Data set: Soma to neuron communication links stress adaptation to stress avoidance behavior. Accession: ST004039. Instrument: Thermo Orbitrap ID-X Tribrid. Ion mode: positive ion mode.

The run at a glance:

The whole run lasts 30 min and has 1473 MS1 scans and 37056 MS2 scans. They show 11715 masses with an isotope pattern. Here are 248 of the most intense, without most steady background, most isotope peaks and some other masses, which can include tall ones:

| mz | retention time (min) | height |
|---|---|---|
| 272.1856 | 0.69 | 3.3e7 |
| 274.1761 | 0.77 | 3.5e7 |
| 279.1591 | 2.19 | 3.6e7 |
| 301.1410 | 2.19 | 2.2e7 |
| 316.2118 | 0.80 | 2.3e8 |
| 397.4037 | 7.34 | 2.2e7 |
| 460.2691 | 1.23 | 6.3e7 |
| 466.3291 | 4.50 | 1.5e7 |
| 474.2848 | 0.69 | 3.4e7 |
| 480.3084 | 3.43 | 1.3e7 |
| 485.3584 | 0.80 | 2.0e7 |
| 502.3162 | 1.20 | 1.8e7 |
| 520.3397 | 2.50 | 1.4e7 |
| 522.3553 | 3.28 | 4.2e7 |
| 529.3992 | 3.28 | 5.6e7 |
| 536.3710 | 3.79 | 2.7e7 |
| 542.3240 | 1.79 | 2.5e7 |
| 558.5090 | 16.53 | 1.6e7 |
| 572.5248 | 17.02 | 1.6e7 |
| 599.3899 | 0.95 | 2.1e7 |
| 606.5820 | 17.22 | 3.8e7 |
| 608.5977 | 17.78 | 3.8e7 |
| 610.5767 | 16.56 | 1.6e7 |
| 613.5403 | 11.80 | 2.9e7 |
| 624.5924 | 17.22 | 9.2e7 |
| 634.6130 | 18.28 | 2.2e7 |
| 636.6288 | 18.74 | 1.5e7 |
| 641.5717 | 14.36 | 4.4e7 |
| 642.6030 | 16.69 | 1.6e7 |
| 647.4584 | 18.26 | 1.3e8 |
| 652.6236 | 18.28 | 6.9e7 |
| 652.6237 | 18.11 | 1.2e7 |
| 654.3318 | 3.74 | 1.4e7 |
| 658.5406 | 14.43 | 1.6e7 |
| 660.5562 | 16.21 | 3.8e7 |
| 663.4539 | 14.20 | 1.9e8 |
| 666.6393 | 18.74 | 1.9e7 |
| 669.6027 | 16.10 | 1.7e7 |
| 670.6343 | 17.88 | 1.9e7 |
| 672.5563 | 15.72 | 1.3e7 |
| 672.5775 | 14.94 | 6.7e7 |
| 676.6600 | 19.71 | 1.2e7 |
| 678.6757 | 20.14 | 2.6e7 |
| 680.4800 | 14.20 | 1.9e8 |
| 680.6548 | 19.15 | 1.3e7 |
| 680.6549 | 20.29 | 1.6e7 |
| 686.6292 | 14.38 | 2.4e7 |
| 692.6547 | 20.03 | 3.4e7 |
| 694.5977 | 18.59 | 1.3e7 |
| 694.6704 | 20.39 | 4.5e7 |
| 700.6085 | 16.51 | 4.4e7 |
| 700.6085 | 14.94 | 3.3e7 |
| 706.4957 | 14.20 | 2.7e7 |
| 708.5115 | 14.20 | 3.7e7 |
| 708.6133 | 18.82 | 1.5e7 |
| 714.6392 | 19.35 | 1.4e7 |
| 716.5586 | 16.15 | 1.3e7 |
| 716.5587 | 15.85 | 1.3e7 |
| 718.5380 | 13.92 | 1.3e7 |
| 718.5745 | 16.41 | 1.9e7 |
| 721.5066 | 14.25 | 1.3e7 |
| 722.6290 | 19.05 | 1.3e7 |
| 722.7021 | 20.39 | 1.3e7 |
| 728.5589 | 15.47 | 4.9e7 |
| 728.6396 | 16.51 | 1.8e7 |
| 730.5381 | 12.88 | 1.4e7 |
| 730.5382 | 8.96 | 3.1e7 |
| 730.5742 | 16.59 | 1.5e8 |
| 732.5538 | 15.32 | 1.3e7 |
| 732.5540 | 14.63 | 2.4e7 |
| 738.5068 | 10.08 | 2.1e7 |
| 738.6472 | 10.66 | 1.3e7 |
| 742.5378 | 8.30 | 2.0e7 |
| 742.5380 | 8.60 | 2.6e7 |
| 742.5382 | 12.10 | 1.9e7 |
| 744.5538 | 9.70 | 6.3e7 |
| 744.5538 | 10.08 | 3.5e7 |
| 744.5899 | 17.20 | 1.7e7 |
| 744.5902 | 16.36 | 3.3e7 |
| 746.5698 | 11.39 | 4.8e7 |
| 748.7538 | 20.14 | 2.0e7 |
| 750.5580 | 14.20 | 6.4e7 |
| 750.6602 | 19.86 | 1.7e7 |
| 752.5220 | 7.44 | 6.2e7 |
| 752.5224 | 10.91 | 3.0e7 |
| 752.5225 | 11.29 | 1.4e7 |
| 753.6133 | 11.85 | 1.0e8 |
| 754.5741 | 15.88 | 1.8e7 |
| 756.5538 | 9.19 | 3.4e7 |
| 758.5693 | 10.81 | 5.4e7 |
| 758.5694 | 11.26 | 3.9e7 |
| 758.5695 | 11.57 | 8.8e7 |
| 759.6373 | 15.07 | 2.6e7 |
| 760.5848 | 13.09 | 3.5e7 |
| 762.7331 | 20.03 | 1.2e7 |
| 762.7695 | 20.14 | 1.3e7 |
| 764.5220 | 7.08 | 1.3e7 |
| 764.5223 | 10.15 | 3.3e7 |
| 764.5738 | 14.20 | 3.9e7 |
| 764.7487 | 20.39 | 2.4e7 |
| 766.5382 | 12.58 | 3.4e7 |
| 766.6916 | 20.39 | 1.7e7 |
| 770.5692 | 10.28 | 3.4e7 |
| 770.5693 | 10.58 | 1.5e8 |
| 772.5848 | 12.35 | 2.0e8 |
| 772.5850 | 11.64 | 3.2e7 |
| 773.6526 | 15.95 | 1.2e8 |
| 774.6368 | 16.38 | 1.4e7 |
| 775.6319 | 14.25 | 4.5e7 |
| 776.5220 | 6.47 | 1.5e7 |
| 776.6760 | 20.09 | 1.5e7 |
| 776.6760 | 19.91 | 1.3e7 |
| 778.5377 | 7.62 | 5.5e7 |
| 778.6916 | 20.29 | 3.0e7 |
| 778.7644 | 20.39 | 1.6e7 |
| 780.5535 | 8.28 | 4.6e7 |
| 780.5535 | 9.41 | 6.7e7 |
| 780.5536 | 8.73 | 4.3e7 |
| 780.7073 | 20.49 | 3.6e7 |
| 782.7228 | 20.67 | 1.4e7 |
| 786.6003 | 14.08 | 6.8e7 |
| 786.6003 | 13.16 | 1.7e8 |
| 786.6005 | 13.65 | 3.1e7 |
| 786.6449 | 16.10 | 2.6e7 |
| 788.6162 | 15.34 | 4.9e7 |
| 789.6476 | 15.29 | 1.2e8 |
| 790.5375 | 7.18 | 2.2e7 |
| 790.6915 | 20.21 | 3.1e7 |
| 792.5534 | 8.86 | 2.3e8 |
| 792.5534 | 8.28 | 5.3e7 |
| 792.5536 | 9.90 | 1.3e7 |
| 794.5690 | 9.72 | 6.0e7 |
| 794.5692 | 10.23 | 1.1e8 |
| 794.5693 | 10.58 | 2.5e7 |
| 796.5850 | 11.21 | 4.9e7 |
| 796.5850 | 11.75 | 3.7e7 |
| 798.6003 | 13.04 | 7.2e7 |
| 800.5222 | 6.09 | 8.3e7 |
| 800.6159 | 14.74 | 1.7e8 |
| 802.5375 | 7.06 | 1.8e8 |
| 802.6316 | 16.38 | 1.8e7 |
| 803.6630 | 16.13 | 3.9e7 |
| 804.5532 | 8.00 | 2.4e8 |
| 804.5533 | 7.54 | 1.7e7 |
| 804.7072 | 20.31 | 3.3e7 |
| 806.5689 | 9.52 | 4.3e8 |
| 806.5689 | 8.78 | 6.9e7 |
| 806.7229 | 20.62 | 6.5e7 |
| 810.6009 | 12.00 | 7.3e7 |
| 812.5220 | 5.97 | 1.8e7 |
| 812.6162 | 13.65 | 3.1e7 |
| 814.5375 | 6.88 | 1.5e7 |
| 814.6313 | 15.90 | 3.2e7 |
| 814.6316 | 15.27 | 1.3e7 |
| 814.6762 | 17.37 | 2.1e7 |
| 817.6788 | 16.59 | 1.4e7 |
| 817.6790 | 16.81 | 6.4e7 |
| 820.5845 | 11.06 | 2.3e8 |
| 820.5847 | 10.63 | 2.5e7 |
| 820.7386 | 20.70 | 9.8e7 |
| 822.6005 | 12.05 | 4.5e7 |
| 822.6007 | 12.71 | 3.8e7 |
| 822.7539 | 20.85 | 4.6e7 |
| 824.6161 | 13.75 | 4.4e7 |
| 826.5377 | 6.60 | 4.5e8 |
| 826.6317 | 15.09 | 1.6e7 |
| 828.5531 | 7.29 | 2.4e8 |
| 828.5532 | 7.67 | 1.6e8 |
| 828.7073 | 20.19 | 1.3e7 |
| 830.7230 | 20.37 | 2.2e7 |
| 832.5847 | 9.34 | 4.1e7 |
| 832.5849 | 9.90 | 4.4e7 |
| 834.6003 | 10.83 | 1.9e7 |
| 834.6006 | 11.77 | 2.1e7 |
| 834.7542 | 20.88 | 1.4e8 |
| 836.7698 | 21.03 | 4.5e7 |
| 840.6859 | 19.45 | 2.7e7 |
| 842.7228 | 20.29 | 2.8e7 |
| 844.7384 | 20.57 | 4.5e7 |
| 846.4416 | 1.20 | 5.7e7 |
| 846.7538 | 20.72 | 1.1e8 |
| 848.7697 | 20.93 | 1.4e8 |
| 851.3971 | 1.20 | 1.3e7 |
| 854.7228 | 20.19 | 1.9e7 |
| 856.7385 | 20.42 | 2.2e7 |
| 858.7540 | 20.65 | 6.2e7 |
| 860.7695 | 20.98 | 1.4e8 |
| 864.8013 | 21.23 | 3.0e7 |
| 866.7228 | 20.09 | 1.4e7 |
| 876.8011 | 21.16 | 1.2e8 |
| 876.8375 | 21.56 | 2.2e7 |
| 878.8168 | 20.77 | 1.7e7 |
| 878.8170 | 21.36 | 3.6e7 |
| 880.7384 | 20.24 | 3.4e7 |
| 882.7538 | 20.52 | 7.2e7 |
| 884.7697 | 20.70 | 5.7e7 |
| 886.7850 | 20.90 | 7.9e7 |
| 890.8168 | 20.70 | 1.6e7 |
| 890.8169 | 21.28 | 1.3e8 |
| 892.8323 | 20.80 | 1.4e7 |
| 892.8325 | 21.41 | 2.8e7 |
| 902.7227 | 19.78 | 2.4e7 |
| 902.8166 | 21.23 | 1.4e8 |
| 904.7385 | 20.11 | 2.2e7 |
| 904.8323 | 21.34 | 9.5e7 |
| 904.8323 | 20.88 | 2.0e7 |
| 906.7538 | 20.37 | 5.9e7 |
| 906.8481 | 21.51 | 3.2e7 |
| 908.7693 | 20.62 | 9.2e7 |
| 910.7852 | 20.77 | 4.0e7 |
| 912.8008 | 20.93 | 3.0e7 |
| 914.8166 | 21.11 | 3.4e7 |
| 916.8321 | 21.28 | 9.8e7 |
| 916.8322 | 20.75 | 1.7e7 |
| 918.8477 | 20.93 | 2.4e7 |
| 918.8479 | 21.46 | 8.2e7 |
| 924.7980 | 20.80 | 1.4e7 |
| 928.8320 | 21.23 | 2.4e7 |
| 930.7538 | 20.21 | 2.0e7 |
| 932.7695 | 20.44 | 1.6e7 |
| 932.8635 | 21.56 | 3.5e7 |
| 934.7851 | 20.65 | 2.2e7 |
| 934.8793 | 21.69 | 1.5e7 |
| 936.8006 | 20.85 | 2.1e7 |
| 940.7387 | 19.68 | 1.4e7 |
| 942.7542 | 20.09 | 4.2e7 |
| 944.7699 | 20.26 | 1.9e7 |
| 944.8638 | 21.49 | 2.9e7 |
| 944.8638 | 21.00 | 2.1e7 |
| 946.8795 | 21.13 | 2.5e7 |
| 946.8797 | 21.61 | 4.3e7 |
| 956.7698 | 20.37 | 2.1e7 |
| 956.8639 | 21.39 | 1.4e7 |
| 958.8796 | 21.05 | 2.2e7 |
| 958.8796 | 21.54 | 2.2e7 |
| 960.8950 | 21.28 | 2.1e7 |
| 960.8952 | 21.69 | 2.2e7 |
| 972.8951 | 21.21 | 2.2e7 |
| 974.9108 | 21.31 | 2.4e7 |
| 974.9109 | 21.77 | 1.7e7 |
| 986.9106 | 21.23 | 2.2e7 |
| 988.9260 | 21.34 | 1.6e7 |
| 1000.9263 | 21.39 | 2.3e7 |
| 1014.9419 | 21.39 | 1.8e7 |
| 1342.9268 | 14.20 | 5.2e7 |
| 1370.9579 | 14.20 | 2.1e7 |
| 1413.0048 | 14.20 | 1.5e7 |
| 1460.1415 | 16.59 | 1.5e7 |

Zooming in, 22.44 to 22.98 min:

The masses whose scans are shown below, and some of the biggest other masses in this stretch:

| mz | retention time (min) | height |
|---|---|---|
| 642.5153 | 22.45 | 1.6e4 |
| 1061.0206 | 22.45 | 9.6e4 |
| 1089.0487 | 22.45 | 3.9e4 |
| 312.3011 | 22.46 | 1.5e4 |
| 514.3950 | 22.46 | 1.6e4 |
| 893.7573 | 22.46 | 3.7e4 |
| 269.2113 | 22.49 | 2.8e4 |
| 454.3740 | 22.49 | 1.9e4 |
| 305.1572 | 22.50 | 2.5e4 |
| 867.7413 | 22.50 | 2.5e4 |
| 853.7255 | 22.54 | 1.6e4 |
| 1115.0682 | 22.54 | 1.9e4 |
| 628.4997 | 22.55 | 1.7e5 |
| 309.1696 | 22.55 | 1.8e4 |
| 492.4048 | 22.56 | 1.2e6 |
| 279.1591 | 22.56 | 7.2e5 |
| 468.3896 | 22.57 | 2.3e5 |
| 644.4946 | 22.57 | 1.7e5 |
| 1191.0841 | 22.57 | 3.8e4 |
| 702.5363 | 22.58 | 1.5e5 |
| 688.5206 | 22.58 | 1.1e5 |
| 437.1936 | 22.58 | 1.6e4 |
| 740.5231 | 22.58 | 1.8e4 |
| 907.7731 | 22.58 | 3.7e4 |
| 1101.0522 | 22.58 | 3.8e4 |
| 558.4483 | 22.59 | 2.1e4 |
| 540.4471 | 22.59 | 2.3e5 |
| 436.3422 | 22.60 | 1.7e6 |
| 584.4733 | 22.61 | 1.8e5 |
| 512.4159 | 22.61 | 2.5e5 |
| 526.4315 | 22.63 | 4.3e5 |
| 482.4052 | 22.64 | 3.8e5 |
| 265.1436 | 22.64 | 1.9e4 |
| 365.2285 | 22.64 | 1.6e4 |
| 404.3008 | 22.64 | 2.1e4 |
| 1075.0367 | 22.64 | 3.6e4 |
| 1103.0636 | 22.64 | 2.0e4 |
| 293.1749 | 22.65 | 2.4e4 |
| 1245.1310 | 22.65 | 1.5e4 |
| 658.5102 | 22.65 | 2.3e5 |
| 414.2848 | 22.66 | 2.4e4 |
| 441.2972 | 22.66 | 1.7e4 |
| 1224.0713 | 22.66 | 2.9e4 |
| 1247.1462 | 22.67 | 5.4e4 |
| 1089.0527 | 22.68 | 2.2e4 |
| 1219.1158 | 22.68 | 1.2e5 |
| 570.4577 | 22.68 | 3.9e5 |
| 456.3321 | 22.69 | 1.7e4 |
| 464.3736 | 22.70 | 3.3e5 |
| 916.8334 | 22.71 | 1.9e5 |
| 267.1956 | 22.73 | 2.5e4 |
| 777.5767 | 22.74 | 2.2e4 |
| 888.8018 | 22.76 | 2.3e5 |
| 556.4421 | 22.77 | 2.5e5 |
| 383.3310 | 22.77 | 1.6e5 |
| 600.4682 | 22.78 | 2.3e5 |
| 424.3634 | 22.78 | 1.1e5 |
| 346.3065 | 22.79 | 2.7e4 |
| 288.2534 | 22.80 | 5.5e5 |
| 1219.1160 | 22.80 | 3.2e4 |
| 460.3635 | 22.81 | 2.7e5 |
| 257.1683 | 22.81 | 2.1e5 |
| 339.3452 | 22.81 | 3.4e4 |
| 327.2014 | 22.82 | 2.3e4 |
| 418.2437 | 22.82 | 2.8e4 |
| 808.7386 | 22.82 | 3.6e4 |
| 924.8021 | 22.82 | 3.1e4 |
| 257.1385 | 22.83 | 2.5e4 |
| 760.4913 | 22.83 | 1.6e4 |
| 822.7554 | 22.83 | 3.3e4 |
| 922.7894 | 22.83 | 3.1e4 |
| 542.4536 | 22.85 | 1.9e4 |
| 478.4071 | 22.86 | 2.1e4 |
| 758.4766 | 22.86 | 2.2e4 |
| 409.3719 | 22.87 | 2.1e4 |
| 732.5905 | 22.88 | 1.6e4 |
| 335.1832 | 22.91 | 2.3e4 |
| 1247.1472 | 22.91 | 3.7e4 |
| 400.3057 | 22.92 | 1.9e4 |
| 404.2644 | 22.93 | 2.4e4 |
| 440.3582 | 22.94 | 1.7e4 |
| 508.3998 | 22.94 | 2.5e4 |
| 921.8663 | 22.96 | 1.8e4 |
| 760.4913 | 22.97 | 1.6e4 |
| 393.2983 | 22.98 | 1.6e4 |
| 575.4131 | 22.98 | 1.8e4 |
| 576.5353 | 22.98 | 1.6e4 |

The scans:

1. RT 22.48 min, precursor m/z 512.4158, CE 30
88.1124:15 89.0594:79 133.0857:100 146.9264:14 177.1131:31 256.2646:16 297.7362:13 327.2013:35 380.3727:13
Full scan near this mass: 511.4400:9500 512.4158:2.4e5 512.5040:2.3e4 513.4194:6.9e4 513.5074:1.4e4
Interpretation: Ion C26H58NO8+, likely [M+NH4]+ of C26H54O8; structure open. Class: Organooxygen compounds.
Peaks:
89.0594 C4H9O2+
133.0857 C6H13O3+
327.2013 C14H31O8+

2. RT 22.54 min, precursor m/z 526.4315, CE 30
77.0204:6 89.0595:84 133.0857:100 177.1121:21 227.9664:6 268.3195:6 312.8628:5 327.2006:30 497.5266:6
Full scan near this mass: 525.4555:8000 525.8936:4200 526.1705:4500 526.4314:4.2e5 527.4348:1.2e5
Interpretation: Ion C27H60NO8+, likely [M+NH4]+ of C27H56O8; structure open. Class: Organooxygen compounds.
Peaks:
327.2006 C14H31O8+
Chance of each structure for C27H56O8 [M+NH4]+:
CCCCCCCCCCCCCOCCOCCOCCOCCOCCOCCOCCO: 0.19
CCCCCCCCCCCC(C)OCCOCCOCCOCCOCCOCCOCCO (in silico): 0.10
something else: 0.71

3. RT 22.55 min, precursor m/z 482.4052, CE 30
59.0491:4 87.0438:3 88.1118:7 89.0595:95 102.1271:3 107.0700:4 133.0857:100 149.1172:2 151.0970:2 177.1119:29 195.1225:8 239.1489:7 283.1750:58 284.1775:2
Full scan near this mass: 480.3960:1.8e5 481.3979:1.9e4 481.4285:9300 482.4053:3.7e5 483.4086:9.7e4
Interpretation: Ion C25H56NO7+, likely [M+NH4]+ of C25H52O7; structure open. Class: Organooxygen compounds.
Peaks:
195.1225 C8H19O5+
239.1489 C10H23O6+
283.1750 C12H27O7+
Chance of each structure for C25H52O7 [M+NH4]+:
CCCCCCCCCCCCCOCCOCCOCCOCCOCCOCCO: 0.27
CCCCCCCCCCCC(C)OCCOCCOCCOCCOCCOCCO (in silico): 0.08
something else: 0.65

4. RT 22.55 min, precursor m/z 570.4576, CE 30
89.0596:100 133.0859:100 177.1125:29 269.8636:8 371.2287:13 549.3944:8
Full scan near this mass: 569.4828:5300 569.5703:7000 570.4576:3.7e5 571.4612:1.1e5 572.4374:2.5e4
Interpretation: Ion C29H64NO9+, likely [M+NH4]+ of C29H60O9; structure open. Class: Organooxygen compounds.
Peaks:
89.0596 C4H9O2+
133.0859 C6H13O3+
177.1125 C8H17O4+
Chance of each structure for C29H60O9 [M+NH4]+:
CCCCCCCCCCCC(C)OCCOCCOCCOCCOCCOCCOCCOCCO: 0.26
CCCCCCCCCCCCCOCCOCCOCCOCCOCCOCCOCCOCCO: 0.14
CCCCCCCCCCC(CC)OCCOCCOCCOCCOCCOCCOCCOCCO (in silico): 0.04
CCCCCCC(CCCCCC)OCCOCCOCCOCCOCCOCCOCCOCCO (in silico): 0.03
something else: 0.53

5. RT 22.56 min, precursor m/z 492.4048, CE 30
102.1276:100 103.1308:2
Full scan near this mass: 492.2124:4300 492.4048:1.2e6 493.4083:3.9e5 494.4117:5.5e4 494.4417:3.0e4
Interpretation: Tentative composition C30H54NO4+.
Peaks:
102.1276 C6H16N+

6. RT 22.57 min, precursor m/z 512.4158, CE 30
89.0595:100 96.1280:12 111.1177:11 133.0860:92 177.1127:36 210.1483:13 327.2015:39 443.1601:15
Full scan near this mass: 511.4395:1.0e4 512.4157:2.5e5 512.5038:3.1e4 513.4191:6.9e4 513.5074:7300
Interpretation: Ion C26H58NO8+, likely [M+NH4]+ of C26H54O8; structure open. Class: Organooxygen compounds.
Peaks:
89.0595 C4H9O2+
133.0860 C6H13O3+
177.1127 C8H17O4+
210.1483 C12H20NO2+
327.2015 C14H31O8+

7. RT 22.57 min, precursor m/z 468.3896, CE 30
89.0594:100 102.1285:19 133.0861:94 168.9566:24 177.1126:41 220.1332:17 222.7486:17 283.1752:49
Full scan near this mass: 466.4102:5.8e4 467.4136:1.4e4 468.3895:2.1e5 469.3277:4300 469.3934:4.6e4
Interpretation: Ion C24H54NO7+, likely [M+NH4]+ of C24H50O7; structure open. Class: Organooxygen compounds.
Peaks:
283.1752 C12H27O7+
Chance of each structure for C24H50O7 [M+NH4]+:
Hexaethylene glycol monododecyl ether, CCCCCCCCCCCCOCCOCCOCCOCCOCCOCCO: 0.15
CCCCCCCCCCC(C)OCCOCCOCCOCCOCCOCCO (in silico): 0.05
CCCCCCCC(CCCC)OCCOCCOCCOCCOCCOCCO: 0.04
something else: 0.76

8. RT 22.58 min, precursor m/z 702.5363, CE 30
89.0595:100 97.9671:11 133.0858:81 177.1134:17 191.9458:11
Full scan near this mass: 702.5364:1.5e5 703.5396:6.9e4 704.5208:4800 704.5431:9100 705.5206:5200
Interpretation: Ion C35H76NO12+, likely [M+NH4]+ of C35H72O12; structure open. Class: Organooxygen compounds.
Peaks:
89.0595 C4H9O2+
133.0858 C6H13O3+
Chance of each structure for C35H72O12 [M+NH4]+:
CCCCCCCCCCCCCOCCOCCOCCOCCOCCOCCOCCOCCOCCOCCOCCO: 0.49
CC(C)CCCCCCCCCCOCCOCCOCCOCCOCCOCCOCCOCCOCCOCCOCCO: 0.03
something else: 0.48

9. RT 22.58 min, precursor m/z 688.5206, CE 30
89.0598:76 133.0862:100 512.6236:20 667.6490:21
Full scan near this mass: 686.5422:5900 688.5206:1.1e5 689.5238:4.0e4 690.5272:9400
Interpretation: Ion C34H74NO12+, likely [M+NH4]+ of C34H70O12; structure open.
Peaks:
89.0598 C4H9O2+
133.0862 C6H13O3+
Chance of each structure for C34H70O12 [M+NH4]+:
CCCCCCCCCCCCOCCOCCOCCOCCOCCOCCOCCOCCOCCOCCOCCO: 0.18
CCCCCCCOCCOCCOCCOCCOCCOCCOCCOCCOCCOCCOCCOCCCCC: 0.04
CCCCCCOCCOCCOCCOCCOCCOCCOCCOCCOCCOCCOCCOCCCCCC: 0.03
something else: 0.75

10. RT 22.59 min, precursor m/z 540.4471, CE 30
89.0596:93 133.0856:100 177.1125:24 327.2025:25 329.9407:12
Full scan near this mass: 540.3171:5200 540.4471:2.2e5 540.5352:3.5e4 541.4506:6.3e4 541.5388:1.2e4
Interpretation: [M+NH4]+ of C28H58O8; a weak lead is CCCCCCCCCCCCCCOCCOCCOCCOCCOCCOCCOCCO or something close to it. Class: Organooxygen compounds.

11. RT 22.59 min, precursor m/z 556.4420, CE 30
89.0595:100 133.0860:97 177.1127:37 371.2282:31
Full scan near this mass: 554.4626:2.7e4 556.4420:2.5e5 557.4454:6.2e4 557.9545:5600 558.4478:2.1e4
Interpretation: [M+NH4]+ of C28H58O9; probably Octaethylene glycol monododecyl ether, CCCCCCCCCCCCOCCOCCOCCOCCOCCOCCOCCOCCO or a near isomer. Class: Organooxygen compounds.
Peaks:
89.0595 C4H9O2+
133.0860 C6H13O3+
177.1127 C8H17O4+

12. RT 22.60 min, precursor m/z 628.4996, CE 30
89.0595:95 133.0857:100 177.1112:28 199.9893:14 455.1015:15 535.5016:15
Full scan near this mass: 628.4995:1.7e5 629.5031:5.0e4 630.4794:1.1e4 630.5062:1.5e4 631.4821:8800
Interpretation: [M+NH4]+ of C32H66O10; a weak lead is CCCCCCCCCCCCCCOCCOCCOCCOCCOCCOCCOCCOCCOCCO or something close to it. Class: Organooxygen compounds.
Peaks:
89.0595 C4H9O2+
133.0857 C6H13O3+
177.1112 C8H17O4+

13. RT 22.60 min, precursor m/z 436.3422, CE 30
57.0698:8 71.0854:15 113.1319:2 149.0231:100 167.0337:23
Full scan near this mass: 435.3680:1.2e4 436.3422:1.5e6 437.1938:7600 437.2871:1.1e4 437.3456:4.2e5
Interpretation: Ion C26H46NO4+, likely [M+NH4]+ of C26H42O4; structure open. Class: Benzene and substituted derivatives.
Peaks:
57.0698 C4H9+
71.0854 C5H11+
149.0231 C8H5O3+
167.0337 C8H7O4+
Chance of each structure for C26H42O4 [M+NH4]+:
Dinonyl phthalate, CCCCCCCCCOC(=O)c1ccccc1C(=O)OCCCCCCCCC: 0.11
Octyl decyl phthalate, CCCCCCCCCCOC(=O)c1ccccc1C(=O)OCCCCCCCC: 0.05
1-O-heptyl 2-O-undecyl benzene-1,2-dicarboxylate, CCCCCCCCCCCOC(=O)c1ccccc1C(=O)OCCCCCCC: 0.04
bis(2-ethylheptyl) benzene-1,2-dicarboxylate, CCCCCC(CC)COC(=O)c1ccccc1C(=O)OCC(CC)CCCCC: 0.03
something else: 0.77

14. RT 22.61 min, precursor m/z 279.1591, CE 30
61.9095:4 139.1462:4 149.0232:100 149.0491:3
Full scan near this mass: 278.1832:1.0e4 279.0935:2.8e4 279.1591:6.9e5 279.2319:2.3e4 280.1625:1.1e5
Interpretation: Tentative composition C16H23O4+. Class: Benzene and substituted derivatives.
Peaks:
149.0232 C8H5O3+
Chance of each structure for C16H22O4 [M+H]+:
Dibutyl phthalate, CCCCOC(=O)c1ccccc1C(=O)OCCCC: 0.26
Diisobutyl phthalate, CC(C)COC(=O)c1ccccc1C(=O)OCC(C)C: 0.05
Octyl hydrogen phthalate, CCCCCCCCOC(=O)c1ccccc1C(=O)O: 0.04
something else: 0.65

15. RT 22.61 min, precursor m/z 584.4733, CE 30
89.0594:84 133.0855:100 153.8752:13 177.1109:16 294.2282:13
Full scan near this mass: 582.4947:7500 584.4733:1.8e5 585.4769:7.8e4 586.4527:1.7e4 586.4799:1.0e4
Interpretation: Ion C30H66NO9+, likely [M+NH4]+ of C30H62O9; structure open. Class: Organooxygen compounds.
Peaks:
89.0594 C4H9O2+
133.0855 C6H13O3+
177.1109 C8H17O4+
Chance of each structure for C30H62O9 [M+NH4]+:
CCCCCCCCCCCCCCOCCOCCOCCOCCOCCOCCOCCOCCO: 0.35
CCCCCCCCOCCOCCOCCOCCOCCOCCOCCOCCOCCCCCC: 0.13
CCCCCCCOCCOCCOCCOCCOCCOCCOCCOCCOCCCCCCC: 0.05
something else: 0.47

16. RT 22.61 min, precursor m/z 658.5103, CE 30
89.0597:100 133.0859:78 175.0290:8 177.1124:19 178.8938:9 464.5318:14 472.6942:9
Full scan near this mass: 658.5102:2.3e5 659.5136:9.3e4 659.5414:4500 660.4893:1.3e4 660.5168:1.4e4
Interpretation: Ion C33H72NO11+, likely [M+NH4]+ of C33H68O11; structure open. Class: Organooxygen compounds.
Peaks:
89.0597 C4H9O2+
133.0859 C6H13O3+
177.1124 C8H17O4+
Chance of each structure for C33H68O11 [M+NH4]+:
C13-Alcohol-10-ethoxylate, CCCCCCCCCCCCCOCCOCCOCCOCCOCCOCCOCCOCCOCCOCCO: 0.23
CCCCCCCCCCCC(C)OCCOCCOCCOCCOCCOCCOCCOCCOCCOCCO: 0.20
CC(C)CCCCCCCCCCOCCOCCOCCOCCOCCOCCOCCOCCOCCOCCO: 0.05
something else: 0.52

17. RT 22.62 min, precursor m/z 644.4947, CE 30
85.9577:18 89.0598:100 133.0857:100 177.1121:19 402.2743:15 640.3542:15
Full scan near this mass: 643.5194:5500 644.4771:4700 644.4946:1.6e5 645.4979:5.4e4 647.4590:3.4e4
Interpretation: Ion C32H70NO11+, likely [M+NH4]+ of C32H66O11; structure open. Class: Organooxygen compounds.
Peaks:
89.0598 C4H9O2+
133.0857 C6H13O3+
177.1121 C8H17O4+
Chance of each structure for C32H66O11 [M+NH4]+:
CCCCCCCCCCCCOCCOCCOCCOCCOCCOCCOCCOCCOCCOCCO: 0.37
CC(C)CC(C)CC(CC(C)C)OCCOCCOCCOCCOCCOCCOCCOCCOCCOCCO: 0.06
CCCCCCCCCCC(C)OCCOCCOCCOCCOCCOCCOCCOCCOCCOCCO (in silico): 0.04
something else: 0.53

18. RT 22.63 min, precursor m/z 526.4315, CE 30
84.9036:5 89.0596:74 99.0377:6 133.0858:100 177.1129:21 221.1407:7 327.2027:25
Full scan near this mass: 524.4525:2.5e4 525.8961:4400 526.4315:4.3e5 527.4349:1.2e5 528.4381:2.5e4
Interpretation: Ion C27H60NO8+, likely [M+NH4]+ of C27H56O8; structure open. Class: Organooxygen compounds.
Chance of each structure for C27H56O8 [M+NH4]+:
CCCCCCCCCCCCCOCCOCCOCCOCCOCCOCCOCCO: 0.19
CCCCCCCCCCCC(C)OCCOCCOCCOCCOCCOCCOCCO (in silico): 0.10
something else: 0.71

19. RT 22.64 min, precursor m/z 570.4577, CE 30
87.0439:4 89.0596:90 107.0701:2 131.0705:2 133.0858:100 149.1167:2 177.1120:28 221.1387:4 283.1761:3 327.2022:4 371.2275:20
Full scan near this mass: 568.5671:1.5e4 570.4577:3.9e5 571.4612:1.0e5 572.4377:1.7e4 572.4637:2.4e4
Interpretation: Ion C29H64NO9+, likely [M+NH4]+ of C29H60O9; structure open. Class: Organooxygen compounds.
Peaks:
87.0439 C4H7O2+
89.0596 C4H9O2+
133.0858 C6H13O3+
177.1120 C8H17O4+
371.2275 C16H35O9+
Chance of each structure for C29H60O9 [M+NH4]+:
CCCCCCCCCCCC(C)OCCOCCOCCOCCOCCOCCOCCOCCO: 0.26
CCCCCCCCCCCCCOCCOCCOCCOCCOCCOCCOCCOCCO: 0.14
CCCCCCCCCCC(CC)OCCOCCOCCOCCOCCOCCOCCOCCO (in silico): 0.04
CCCCCCC(CCCCCC)OCCOCCOCCOCCOCCOCCOCCOCCO (in silico): 0.03
something else: 0.53

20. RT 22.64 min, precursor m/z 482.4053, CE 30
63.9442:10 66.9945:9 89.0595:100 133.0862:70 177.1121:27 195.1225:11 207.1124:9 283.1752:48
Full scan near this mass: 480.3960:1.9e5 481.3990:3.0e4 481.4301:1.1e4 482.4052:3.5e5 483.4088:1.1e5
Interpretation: Ion C25H56NO7+, likely [M+NH4]+ of C25H52O7; structure open. Class: Organooxygen compounds.
Peaks:
195.1225 C8H19O5+
283.1752 C12H27O7+
Chance of each structure for C25H52O7 [M+NH4]+:
CCCCCCCCCCCCCOCCOCCOCCOCCOCCOCCO: 0.28
CCCCCCCCCCCC(C)OCCOCCOCCOCCOCCOCCO (in silico): 0.06
something else: 0.66

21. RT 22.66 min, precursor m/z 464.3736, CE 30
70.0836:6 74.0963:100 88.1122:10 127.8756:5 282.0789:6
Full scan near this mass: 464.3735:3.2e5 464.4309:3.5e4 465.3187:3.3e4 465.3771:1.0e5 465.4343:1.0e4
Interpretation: Composition C28H50NO4+; not identified further.
Peaks:
74.0963 C4H12N+
88.1122 C5H14N+

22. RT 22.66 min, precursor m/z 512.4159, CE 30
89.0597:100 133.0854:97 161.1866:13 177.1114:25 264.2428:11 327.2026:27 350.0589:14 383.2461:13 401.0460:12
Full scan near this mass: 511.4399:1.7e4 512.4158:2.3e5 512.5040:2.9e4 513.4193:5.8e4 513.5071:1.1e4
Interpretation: Ion C26H58NO8+, likely [M+NH4]+ of C26H54O8; structure open. Class: Organooxygen compounds.
Peaks:
89.0597 C4H9O2+
133.0854 C6H13O3+
177.1114 C8H17O4+

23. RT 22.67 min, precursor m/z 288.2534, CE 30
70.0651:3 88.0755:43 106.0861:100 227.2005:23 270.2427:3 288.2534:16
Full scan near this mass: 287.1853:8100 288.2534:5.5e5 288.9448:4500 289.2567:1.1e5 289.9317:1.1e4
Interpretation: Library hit: Lauryl diethanolamide; C16H33NO3; [M+H]+; C(O)CN(CCO)C(=O)CCCCCCCCCCC. Branching and double-bond position are not determined by this spectrum. (Fatty Acyls).
Peaks:
70.0651 C4H8N+
88.0755 C4H10NO+
106.0861 C4H12NO2+
227.2005 C14H27O2+ (loss of C2H7NO)
270.2427 C16H32NO2+ (loss of H2O)
288.2534 precursor

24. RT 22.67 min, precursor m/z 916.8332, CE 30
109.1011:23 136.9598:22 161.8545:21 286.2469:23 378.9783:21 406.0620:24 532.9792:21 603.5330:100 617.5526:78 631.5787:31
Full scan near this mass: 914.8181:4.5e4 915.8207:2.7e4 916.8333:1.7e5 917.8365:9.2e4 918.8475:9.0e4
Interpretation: Level 3: TG 55:3 | C58H106O6 | [M+NH4]+.
Peaks:
109.1011 C8H13+
603.5330 C39H71O4+

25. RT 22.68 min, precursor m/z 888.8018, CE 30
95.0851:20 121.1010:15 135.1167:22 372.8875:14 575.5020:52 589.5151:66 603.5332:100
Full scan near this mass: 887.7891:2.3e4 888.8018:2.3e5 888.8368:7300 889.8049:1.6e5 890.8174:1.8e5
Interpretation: Level 3: TG 53:3 | C56H102O6 | [M+NH4]+.
Peaks:
95.0851 C7H11+
121.1010 C9H13+
135.1167 C10H15+
575.5020 C37H67O4+
603.5332 C39H71O4+

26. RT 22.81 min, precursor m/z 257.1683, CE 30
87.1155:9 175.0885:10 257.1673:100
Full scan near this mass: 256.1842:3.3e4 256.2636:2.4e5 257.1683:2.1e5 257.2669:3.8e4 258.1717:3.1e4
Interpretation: Tentative composition C13H25N2OS+. This scan alone may not settle the call.

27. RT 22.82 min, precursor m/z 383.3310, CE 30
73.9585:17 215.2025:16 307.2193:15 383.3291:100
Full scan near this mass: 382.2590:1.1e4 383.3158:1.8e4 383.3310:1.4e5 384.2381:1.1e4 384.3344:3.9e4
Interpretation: Composition C27H43O+; not identified further. This scan alone may not settle the call.

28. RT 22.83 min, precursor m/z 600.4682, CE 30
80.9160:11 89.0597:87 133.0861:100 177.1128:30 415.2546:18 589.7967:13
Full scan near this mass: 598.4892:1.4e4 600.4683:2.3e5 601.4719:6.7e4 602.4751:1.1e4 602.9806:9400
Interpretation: [M+NH4]+ of C30H62O10; probably Polidocanol, CCCCCCCCCCCCOCCOCCOCCOCCOCCOCCOCCOCCOCCO or a near isomer. Class: Organooxygen compounds.
Peaks:
89.0597 C4H9O2+
133.0861 C6H13O3+
177.1128 C8H17O4+

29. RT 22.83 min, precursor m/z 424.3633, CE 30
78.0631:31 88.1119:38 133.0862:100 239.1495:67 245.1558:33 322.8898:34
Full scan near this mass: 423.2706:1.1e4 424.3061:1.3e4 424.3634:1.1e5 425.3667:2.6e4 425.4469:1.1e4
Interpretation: Tentative composition C22H50NO6+.
Peaks:
239.1495 C10H23O6+

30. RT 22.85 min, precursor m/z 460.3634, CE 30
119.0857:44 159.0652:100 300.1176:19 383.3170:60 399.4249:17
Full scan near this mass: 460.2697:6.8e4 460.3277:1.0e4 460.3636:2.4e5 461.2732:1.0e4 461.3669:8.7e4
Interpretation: Tentative composition C25H50NO6+.
Peaks:
119.0857 C9H11+
159.0652 C7H11O4+

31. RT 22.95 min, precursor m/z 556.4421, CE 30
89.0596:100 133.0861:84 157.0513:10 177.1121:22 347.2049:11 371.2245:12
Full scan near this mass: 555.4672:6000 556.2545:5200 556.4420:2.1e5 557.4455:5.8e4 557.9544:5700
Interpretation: [M+NH4]+ of C28H58O9; probably Octaethylene glycol monododecyl ether, CCCCCCCCCCCCOCCOCCOCCOCCOCCOCCOCCOCCO or a near isomer. Class: Organooxygen compounds.
Peaks:
89.0596 C4H9O2+
133.0861 C6H13O3+
177.1121 C8H17O4+

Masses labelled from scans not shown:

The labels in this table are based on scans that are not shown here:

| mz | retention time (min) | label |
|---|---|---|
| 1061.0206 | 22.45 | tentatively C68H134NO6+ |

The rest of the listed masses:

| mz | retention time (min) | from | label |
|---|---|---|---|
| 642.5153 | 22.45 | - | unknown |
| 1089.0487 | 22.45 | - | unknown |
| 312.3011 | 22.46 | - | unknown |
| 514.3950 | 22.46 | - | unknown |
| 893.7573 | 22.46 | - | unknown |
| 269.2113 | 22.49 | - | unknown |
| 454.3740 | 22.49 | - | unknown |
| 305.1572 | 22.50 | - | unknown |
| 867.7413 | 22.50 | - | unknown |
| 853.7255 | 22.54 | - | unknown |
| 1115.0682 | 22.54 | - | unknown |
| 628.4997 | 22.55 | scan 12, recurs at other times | tentatively CCCCCCCCCCCCCCOCCOCCOCCOCCOCCOCCOCCOCCOCCO or an isomer, C32H66O10 [M+NH4]+, usually a lab contaminant (perhaps background, or a peak's tail) |
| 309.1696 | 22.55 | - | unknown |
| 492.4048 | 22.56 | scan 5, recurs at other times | tentatively C30H54NO4+ (perhaps background, or a peak's tail) |
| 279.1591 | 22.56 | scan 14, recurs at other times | tentatively C16H23O4+ (perhaps background, or a peak's tail) |
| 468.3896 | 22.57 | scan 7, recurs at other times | probably C24H50O7 [M+NH4]+ (perhaps background, or a peak's tail) |
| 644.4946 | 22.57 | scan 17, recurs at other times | probably C32H66O11 [M+NH4]+ (perhaps background, or a peak's tail) |
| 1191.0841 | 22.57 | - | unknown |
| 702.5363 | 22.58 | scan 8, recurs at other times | probably C35H72O12 [M+NH4]+ (perhaps background, or a peak's tail) |
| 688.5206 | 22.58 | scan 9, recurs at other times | probably C34H70O12 [M+NH4]+ (perhaps background, or a peak's tail) |
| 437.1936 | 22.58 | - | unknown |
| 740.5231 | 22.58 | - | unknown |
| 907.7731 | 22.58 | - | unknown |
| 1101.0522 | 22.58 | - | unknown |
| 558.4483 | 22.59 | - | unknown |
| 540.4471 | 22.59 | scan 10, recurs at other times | tentatively CCCCCCCCCCCCCCOCCOCCOCCOCCOCCOCCOCCO or an isomer, C28H58O8 [M+NH4]+, usually a lab contaminant (perhaps background, or a peak's tail) |
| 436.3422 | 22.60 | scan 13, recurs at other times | probably C26H42O4 [M+NH4]+ (perhaps background, or a peak's tail) |
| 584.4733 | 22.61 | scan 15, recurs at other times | probably C30H62O9 [M+NH4]+ (perhaps background, or a peak's tail) |
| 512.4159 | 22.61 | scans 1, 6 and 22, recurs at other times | probably C26H54O8 [M+NH4]+ (perhaps background, or a peak's tail) |
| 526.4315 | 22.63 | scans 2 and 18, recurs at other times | probably C27H56O8 [M+NH4]+ (perhaps background, or a peak's tail) |
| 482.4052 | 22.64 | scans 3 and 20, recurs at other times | probably C25H52O7 [M+NH4]+ (perhaps background, or a peak's tail) |
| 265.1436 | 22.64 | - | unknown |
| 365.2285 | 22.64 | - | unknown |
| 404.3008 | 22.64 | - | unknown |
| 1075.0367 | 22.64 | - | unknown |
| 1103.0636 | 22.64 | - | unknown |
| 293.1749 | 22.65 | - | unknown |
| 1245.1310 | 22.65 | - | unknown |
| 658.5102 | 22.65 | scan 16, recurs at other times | probably C33H68O11 [M+NH4]+ (perhaps background, or a peak's tail) |
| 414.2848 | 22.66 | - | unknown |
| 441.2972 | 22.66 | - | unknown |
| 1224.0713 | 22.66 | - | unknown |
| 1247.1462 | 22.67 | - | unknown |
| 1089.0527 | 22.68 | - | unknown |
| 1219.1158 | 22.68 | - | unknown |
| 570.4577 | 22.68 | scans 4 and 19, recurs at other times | probably C29H60O9 [M+NH4]+ (perhaps background, or a peak's tail) |
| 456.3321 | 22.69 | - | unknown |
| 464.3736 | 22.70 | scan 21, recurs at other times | C28H50NO4+ (perhaps background, or a peak's tail) |
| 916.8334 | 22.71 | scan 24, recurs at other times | TG 55:3, C58H106O6 [M+NH4]+ (perhaps background, or a peak's tail) |
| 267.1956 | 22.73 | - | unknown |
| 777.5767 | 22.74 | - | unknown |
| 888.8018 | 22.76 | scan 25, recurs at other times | TG 53:3, C56H102O6 [M+NH4]+ (perhaps background, or a peak's tail) |
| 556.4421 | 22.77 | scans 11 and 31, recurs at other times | likely Octaethylene glycol monododecyl ether or an isomer, C28H58O9 [M+NH4]+, usually a lab contaminant (perhaps background, or a peak's tail) |
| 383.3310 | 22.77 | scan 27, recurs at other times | probably C27H43O+ (perhaps background, or a peak's tail) |
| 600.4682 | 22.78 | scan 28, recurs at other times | likely Polidocanol or an isomer, C30H62O10 [M+NH4]+, usually a lab contaminant (perhaps background, or a peak's tail) |
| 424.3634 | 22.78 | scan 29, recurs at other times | tentatively C22H50NO6+ (perhaps background, or a peak's tail) |
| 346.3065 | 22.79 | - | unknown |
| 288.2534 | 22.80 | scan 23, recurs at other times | putatively Lauryl diethanolamide or an isomer, C16H33NO3 [M+H]+, usually a lab contaminant (perhaps background, or a peak's tail) |
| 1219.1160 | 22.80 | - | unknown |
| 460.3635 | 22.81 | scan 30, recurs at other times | tentatively C25H50NO6+ (perhaps background, or a peak's tail) |
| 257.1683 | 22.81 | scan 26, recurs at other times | tentatively C13H25N2OS+ (perhaps background, or a peak's tail) |
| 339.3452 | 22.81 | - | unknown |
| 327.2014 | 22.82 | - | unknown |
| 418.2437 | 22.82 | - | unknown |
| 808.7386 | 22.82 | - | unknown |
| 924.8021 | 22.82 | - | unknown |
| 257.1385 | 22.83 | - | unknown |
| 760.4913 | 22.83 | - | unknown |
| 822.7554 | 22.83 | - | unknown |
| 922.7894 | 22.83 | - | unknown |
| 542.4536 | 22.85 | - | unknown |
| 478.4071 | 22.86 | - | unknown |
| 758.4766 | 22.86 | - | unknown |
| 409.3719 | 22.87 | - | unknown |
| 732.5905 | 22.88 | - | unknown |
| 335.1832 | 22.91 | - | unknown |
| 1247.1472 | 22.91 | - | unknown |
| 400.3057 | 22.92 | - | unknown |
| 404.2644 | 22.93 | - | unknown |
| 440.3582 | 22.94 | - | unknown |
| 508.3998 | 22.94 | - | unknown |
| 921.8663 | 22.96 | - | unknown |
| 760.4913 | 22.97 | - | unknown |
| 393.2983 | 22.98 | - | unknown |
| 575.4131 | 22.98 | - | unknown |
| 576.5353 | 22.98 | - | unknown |